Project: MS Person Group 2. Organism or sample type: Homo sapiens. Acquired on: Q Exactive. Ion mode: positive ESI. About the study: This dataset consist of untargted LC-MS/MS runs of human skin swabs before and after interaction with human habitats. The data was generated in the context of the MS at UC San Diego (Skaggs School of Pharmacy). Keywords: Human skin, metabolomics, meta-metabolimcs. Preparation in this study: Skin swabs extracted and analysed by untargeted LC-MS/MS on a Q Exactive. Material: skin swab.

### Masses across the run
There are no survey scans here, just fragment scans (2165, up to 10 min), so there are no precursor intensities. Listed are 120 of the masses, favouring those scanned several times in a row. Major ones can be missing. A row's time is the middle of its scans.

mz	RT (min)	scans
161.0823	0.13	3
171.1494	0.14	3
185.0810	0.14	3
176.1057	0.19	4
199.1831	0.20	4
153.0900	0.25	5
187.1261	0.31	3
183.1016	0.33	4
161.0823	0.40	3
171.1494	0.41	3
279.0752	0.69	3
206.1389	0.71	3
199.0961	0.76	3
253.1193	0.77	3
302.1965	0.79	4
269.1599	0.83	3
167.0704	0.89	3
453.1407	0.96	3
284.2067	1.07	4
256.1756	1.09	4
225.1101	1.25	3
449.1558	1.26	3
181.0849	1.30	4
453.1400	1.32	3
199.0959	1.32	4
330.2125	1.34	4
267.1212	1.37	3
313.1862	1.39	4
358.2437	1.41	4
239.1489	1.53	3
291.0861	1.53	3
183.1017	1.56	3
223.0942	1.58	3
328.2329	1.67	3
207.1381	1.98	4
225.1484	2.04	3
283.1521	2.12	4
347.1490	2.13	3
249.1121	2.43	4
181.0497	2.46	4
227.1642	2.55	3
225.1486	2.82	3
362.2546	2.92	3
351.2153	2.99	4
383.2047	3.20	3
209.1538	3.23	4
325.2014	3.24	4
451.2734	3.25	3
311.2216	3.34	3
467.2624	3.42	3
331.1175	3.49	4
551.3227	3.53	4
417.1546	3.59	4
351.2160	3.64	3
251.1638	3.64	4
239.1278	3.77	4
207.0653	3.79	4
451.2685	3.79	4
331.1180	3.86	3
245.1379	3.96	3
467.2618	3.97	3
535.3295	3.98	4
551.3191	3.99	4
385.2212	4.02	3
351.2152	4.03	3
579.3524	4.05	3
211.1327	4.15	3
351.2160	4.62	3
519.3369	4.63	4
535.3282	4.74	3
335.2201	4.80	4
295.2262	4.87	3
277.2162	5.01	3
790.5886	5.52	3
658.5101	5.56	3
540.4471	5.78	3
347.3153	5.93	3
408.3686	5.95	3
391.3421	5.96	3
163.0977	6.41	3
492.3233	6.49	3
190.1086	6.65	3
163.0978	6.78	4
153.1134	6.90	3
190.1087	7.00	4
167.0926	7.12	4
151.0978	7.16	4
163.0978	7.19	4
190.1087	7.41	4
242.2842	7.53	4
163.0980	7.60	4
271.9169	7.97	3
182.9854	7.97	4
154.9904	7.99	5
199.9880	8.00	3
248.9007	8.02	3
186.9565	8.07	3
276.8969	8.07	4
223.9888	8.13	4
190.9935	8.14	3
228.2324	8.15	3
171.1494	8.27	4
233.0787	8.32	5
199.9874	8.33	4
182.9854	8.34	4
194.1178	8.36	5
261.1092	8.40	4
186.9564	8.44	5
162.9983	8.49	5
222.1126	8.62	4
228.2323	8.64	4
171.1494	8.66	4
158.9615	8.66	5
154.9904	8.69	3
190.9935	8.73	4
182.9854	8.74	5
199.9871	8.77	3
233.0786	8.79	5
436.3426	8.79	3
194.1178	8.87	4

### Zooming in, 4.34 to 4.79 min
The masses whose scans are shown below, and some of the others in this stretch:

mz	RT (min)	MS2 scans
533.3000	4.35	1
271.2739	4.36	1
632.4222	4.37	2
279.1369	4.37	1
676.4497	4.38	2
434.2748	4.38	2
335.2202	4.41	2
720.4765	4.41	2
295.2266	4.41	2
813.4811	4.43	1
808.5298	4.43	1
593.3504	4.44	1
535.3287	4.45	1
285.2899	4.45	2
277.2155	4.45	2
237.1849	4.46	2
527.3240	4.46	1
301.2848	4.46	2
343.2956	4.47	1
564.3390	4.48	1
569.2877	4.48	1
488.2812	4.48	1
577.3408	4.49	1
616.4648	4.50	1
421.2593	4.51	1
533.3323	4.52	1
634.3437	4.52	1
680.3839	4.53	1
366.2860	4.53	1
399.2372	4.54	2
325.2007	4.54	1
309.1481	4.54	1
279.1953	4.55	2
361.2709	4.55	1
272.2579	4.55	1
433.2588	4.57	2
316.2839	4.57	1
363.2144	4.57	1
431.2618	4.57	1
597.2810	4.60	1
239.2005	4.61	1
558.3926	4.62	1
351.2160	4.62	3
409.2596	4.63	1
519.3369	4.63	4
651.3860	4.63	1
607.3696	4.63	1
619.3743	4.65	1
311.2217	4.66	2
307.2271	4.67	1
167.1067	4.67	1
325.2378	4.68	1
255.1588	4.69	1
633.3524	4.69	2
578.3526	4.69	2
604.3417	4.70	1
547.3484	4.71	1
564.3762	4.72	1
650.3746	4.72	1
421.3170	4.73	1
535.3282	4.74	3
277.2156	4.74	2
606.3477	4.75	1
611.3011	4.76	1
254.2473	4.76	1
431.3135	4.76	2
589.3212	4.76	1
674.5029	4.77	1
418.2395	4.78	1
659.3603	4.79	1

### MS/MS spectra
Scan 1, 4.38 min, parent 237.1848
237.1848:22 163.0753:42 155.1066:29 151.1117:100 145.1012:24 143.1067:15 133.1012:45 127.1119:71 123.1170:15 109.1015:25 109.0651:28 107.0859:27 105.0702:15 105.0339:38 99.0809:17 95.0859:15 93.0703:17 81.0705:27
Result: The ion is C15H25O2+. Confidence 1.00.

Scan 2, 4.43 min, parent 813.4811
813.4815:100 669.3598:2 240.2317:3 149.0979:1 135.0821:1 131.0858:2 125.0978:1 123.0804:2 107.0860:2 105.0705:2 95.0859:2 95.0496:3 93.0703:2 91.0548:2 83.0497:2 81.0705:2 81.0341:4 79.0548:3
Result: Fragments with one fitting formula: 105.0705 C8H9+, 95.0496 C6H7O+, 81.0705 C6H9+, 81.0341 C5H5O+, 79.0548 C6H7+. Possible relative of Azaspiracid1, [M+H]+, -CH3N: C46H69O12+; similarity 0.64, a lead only.

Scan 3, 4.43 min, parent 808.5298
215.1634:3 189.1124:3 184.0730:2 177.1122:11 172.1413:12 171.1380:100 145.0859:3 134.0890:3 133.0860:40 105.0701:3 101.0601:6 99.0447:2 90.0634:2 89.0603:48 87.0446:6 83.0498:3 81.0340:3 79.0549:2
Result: Fragments with one fitting formula: 133.0860 C6H13O3+, 101.0601 C5H9O2+, 89.0603 C4H9O2+, 87.0446 C4H7O2+.

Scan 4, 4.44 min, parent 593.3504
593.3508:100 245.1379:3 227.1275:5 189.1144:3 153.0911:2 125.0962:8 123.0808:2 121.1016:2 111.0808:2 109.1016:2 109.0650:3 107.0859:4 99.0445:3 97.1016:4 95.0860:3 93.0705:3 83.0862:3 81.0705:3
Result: Ion formula probably C27H54NaO12+. This ion alone may not settle the call. Confidence 0.65.

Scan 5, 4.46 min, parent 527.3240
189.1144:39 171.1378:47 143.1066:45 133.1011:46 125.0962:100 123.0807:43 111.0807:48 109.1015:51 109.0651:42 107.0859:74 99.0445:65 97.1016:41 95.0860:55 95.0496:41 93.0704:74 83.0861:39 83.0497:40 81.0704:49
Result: Fragments with one fitting formula: 109.1015 C8H13+, 107.0859 C8H11+, 99.0445 C5H7O2+, 95.0860 C7H11+, 93.0704 C7H9+.

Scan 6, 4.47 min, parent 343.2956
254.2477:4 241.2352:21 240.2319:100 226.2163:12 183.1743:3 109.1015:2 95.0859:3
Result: The ion is C19H39N2O3+. Confidence 1.00. Likely class: Carboxylic acids and derivatives.

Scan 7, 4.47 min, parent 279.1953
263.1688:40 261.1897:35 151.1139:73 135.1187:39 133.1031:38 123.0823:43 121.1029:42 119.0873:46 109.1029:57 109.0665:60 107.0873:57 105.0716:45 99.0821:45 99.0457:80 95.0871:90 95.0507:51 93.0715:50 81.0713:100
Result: Unassigned.

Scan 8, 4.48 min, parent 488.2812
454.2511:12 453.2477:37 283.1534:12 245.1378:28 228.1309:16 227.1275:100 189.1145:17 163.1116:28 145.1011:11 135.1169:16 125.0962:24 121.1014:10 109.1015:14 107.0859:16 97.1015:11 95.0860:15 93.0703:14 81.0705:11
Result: Fragments with one fitting formula: 135.1169 C10H15+, 109.1015 C8H13+, 107.0859 C8H11+, 95.0860 C7H11+, 93.0703 C7H9+.

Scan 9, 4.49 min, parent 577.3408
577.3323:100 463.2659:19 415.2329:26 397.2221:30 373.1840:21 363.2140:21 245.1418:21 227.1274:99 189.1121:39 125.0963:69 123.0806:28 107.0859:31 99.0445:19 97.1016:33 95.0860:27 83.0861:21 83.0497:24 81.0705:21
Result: Fragments with one fitting formula: 107.0859 C8H11+, 97.1016 C7H13+, 95.0860 C7H11+, 83.0497 C5H7O+, 81.0705 C6H9+.

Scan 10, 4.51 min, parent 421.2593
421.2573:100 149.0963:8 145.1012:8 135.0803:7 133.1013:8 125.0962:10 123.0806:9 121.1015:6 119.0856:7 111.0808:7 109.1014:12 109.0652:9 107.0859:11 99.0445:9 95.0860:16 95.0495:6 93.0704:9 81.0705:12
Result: Assigned ions: 109.1014 C8H13+, 109.0652 C7H9O+, 107.0859 C8H11+, 99.0445 C5H7O2+, 95.0860 C7H11+, 81.0705 C6H9+. The ion is C24H37O6+. Confidence 0.96.

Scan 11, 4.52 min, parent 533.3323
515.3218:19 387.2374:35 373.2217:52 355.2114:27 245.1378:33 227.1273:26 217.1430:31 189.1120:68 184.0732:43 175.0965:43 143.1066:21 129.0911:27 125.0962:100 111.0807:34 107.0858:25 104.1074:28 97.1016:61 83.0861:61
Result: Fragment formulas: 387.2374 C20H35O7+, 373.2217 C19H33O7+, 189.1120 C9H17O4+, 175.0965 C8H15O4+, 97.1016 C7H13+, 83.0861 C6H11+. Formula C27H48O10 ([M+H]+), rings plus double bonds: 4. No structure assigned.

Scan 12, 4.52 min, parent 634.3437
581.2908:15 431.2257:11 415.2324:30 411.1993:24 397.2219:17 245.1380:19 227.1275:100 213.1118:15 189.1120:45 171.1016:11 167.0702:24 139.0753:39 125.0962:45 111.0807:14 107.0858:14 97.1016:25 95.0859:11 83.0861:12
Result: Ion formula probably C30H52NO13+. Confidence 0.69.

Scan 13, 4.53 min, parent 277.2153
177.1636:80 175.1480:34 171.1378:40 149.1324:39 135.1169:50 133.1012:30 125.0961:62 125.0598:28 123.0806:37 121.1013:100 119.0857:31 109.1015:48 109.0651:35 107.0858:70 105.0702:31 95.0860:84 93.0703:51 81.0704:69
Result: The ion is C18H29O2+. Confidence 1.00.

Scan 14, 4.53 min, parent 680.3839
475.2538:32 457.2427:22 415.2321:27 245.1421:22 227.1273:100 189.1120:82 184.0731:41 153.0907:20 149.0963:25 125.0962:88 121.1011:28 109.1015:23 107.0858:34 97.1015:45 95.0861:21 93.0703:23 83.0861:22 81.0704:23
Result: Fragments with one fitting formula: 149.0963 C10H13O+, 121.1011 C9H13+, 107.0858 C8H11+, 97.1015 C7H13+, 93.0703 C7H9+. Formula candidates: C32H58NO14+, score 0.33.

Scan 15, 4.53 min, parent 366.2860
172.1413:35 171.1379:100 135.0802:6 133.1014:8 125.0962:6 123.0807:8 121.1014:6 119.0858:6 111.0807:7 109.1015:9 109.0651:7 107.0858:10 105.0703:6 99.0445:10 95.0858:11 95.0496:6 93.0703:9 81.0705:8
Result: Ion formula probably C18H40NO6+. The call may need more than this one scan. Confidence 0.60.
Structure candidates for C18H36O6 [M+NH4]+, most likely first:
  1,5,9,13,17,21-hexaoxacyclotetracosane, C1COCCCOCCCOCCCOCCCOCCCOC1, p=0.10
  C=CCOCC(C)OCC(C)OCC(C)OCC(C)OCC(C)O, p=0.04
  CC1COC(C)COC(C)COC(C)COC(C)COC(C)CO1, p=0.03
  other, p=0.83

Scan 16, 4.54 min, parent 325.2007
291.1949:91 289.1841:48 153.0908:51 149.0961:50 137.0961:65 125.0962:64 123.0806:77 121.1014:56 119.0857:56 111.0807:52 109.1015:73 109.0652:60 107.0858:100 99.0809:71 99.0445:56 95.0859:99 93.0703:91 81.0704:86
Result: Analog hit: FA 18:3;O2 | [M+H-H2O]+ | delta +31.9898 | +O2. (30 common, 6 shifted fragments) That gives C18H29O5+. Treat the relationship as a lead only.

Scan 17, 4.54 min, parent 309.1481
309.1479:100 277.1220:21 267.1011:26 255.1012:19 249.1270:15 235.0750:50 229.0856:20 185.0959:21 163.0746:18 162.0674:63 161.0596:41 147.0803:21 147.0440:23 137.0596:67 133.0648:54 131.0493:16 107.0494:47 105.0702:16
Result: Assigned product ions: 137.0596 C8H9O2+, 133.0648 C9H9O+. The ion is C20H21O3+. Confidence 0.98.

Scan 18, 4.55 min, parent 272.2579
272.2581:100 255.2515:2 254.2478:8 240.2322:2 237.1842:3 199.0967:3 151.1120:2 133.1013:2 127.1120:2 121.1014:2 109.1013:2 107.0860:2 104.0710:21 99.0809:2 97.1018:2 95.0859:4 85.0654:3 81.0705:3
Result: The ion is C16H34NO2+. Confidence 1.00.

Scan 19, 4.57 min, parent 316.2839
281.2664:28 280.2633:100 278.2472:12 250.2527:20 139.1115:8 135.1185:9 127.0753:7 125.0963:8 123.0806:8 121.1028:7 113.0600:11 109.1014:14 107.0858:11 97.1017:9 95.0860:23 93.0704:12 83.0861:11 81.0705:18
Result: Losses from the precursor: 2 H2O to 280.2633. Peaks explained: 280.2633 C18H34NO+, 250.2527 C17H32N+, 109.1014 C8H13+, 95.0860 C7H11+, 93.0704 C7H9+, 81.0705 C6H9+. C18H38NO3+; most likely C18H37NO3 as [M+H]+. No structure assigned. Confidence 0.75.

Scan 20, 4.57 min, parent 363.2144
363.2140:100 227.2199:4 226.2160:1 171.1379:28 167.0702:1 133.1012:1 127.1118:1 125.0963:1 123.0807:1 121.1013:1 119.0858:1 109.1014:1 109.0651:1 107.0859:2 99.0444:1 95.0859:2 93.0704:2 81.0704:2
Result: The ion is C19H32NaO5+. This ion alone may not settle the call. Confidence 0.91.

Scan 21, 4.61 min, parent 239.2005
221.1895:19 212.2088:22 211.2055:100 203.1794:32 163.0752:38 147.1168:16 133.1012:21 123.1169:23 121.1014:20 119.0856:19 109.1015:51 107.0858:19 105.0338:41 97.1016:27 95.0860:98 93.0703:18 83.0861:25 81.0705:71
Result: Fragment formulas: 211.2055 C14H27O+, 95.0860 C7H11+, 81.0705 C6H9+. The ion is C15H27O2+. Confidence 1.00.

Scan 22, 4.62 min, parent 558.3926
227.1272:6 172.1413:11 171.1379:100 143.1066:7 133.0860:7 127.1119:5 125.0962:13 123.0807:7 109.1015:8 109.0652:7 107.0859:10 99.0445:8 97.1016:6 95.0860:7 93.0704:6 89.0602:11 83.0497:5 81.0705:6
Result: Fragments with one fitting formula: 109.1015 C8H13+, 107.0859 C8H11+, 99.0445 C5H7O2+, 95.0860 C7H11+, 89.0602 C4H9O2+. Formula candidates: C30H57NO6P+, score 0.50. The first would be C30H56NO6P as [M+H]+.

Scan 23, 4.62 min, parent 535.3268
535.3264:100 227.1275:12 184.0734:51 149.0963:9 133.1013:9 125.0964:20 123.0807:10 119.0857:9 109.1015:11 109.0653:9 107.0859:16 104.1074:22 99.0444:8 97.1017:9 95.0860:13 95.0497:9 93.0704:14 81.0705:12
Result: Fragments with one fitting formula: 107.0859 C8H11+, 104.1074 C5H14NO+, 95.0860 C7H11+, 93.0704 C7H9+, 81.0705 C6H9+. Formula candidates: C31H43N4O4+, score 0.08.

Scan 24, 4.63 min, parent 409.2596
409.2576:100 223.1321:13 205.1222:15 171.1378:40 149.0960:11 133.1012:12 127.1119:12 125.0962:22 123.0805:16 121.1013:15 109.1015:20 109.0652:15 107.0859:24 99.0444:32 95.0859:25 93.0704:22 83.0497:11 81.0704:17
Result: Ion formula probably C23H37O6+. The call may need more than this one scan. Confidence 0.53.

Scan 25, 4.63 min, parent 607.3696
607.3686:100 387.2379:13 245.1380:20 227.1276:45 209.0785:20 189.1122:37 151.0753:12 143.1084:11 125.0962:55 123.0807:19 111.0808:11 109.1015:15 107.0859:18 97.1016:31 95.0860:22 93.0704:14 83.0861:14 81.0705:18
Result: Fragments with one fitting formula: 109.1015 C8H13+, 107.0859 C8H11+, 97.1016 C7H13+, 95.0860 C7H11+, 81.0705 C6H9+. Formula candidates: C30H55O12+, score 0.71. The first would be C30H54O12 as [M+H]+.

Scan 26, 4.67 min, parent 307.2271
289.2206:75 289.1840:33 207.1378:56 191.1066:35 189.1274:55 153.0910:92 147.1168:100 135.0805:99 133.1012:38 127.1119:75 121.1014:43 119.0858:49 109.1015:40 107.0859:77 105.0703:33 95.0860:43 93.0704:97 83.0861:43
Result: C19H31O3+; most likely C19H30O3 as [M+H]+. No structure assigned. Confidence 0.80.

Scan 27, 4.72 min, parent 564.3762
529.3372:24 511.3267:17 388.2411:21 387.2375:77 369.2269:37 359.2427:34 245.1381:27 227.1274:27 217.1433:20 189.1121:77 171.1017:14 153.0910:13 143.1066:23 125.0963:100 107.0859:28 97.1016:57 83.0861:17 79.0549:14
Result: C28H54NO10+; most likely C28H50O10 as [M+NH4]+. No structure assigned. Confidence 0.96.

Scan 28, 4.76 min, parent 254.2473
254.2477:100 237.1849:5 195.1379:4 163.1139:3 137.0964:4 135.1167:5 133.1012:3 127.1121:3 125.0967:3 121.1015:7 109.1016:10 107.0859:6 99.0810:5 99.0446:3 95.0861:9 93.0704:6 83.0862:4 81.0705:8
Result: The ion is C16H32NO+. This ion alone may not settle the call. Confidence 0.91.

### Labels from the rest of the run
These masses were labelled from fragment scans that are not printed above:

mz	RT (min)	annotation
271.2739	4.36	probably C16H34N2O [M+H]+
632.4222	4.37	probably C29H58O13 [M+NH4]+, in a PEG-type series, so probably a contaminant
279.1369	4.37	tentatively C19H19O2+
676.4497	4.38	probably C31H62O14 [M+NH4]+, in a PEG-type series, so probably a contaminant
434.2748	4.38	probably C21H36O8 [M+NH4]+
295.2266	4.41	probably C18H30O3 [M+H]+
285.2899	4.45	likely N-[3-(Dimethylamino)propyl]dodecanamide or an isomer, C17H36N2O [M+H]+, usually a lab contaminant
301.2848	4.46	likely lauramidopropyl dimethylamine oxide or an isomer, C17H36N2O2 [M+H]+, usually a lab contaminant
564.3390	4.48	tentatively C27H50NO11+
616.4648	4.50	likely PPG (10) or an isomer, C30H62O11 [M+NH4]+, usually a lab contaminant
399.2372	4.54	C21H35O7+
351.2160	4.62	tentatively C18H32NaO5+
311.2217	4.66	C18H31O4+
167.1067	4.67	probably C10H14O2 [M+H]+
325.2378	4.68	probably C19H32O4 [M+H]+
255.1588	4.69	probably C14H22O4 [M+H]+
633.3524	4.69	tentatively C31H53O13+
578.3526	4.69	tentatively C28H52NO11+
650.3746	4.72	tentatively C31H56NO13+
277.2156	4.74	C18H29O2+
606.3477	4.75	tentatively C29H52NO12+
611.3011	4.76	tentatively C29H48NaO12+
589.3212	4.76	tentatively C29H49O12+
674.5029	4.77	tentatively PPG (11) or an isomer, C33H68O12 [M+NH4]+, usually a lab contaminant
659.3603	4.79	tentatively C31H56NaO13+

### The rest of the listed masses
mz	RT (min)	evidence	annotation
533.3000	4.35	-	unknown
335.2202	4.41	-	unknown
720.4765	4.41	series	likely an ethoxylated polymer, in a series with steps of C2H4O
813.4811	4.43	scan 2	unknown
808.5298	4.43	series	likely an ethoxylated polymer, in a series with steps of C2H4O
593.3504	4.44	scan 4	tentatively C27H54NaO12+
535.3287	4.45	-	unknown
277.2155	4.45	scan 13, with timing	probably [M+H-H2O]+ of the molecule that gives 295.2266 (C18H30O3)
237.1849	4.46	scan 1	C15H25O2+
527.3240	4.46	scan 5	unknown
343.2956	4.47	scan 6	C19H39N2O3+
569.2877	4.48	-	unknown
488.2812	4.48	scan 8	unknown
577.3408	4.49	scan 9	unknown
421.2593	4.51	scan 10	C24H37O6+
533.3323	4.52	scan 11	probably C27H48O10 [M+H]+
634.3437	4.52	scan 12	tentatively C30H52NO13+
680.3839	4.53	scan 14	unknown
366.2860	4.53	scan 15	tentatively C18H40NO6+
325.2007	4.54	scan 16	C18H29O5+
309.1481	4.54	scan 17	C20H21O3+
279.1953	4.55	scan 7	unknown
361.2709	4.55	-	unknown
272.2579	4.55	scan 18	C16H34NO2+
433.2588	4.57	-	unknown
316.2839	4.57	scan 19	probably C18H37NO3 [M+H]+
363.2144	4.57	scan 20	probably C19H32NaO5+
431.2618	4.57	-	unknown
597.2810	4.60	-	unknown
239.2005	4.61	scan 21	C15H27O2+
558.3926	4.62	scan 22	unknown
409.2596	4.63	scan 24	tentatively C23H37O6+
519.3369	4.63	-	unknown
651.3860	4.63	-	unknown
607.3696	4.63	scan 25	unknown
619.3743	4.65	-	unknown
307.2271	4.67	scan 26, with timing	probably [M+H-H2O]+ of the molecule that gives 325.2378 (C19H32O4)
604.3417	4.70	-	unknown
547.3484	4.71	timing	probably [M+H]+ of the molecule that gives 564.3762 (C28H50O10)
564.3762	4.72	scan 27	probably C28H50O10 [M+NH4]+
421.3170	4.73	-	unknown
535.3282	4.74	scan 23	unknown
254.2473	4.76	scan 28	probably C16H32NO+
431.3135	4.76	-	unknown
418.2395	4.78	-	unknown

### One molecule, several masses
- At 4.41 min, 2 masses probably come from one molecule, C18H30O3: 295.2266 [M+H]+ and 277.2155 [M+H-H2O]+.
- At 4.68 min, 2 masses probably come from one molecule, C19H32O4: 325.2378 [M+H]+ and 307.2271 [M+H-H2O]+.
- At 4.72 min, 2 masses probably come from one molecule, C28H50O10: 564.3762 [M+NH4]+ and 547.3484 [M+H]+.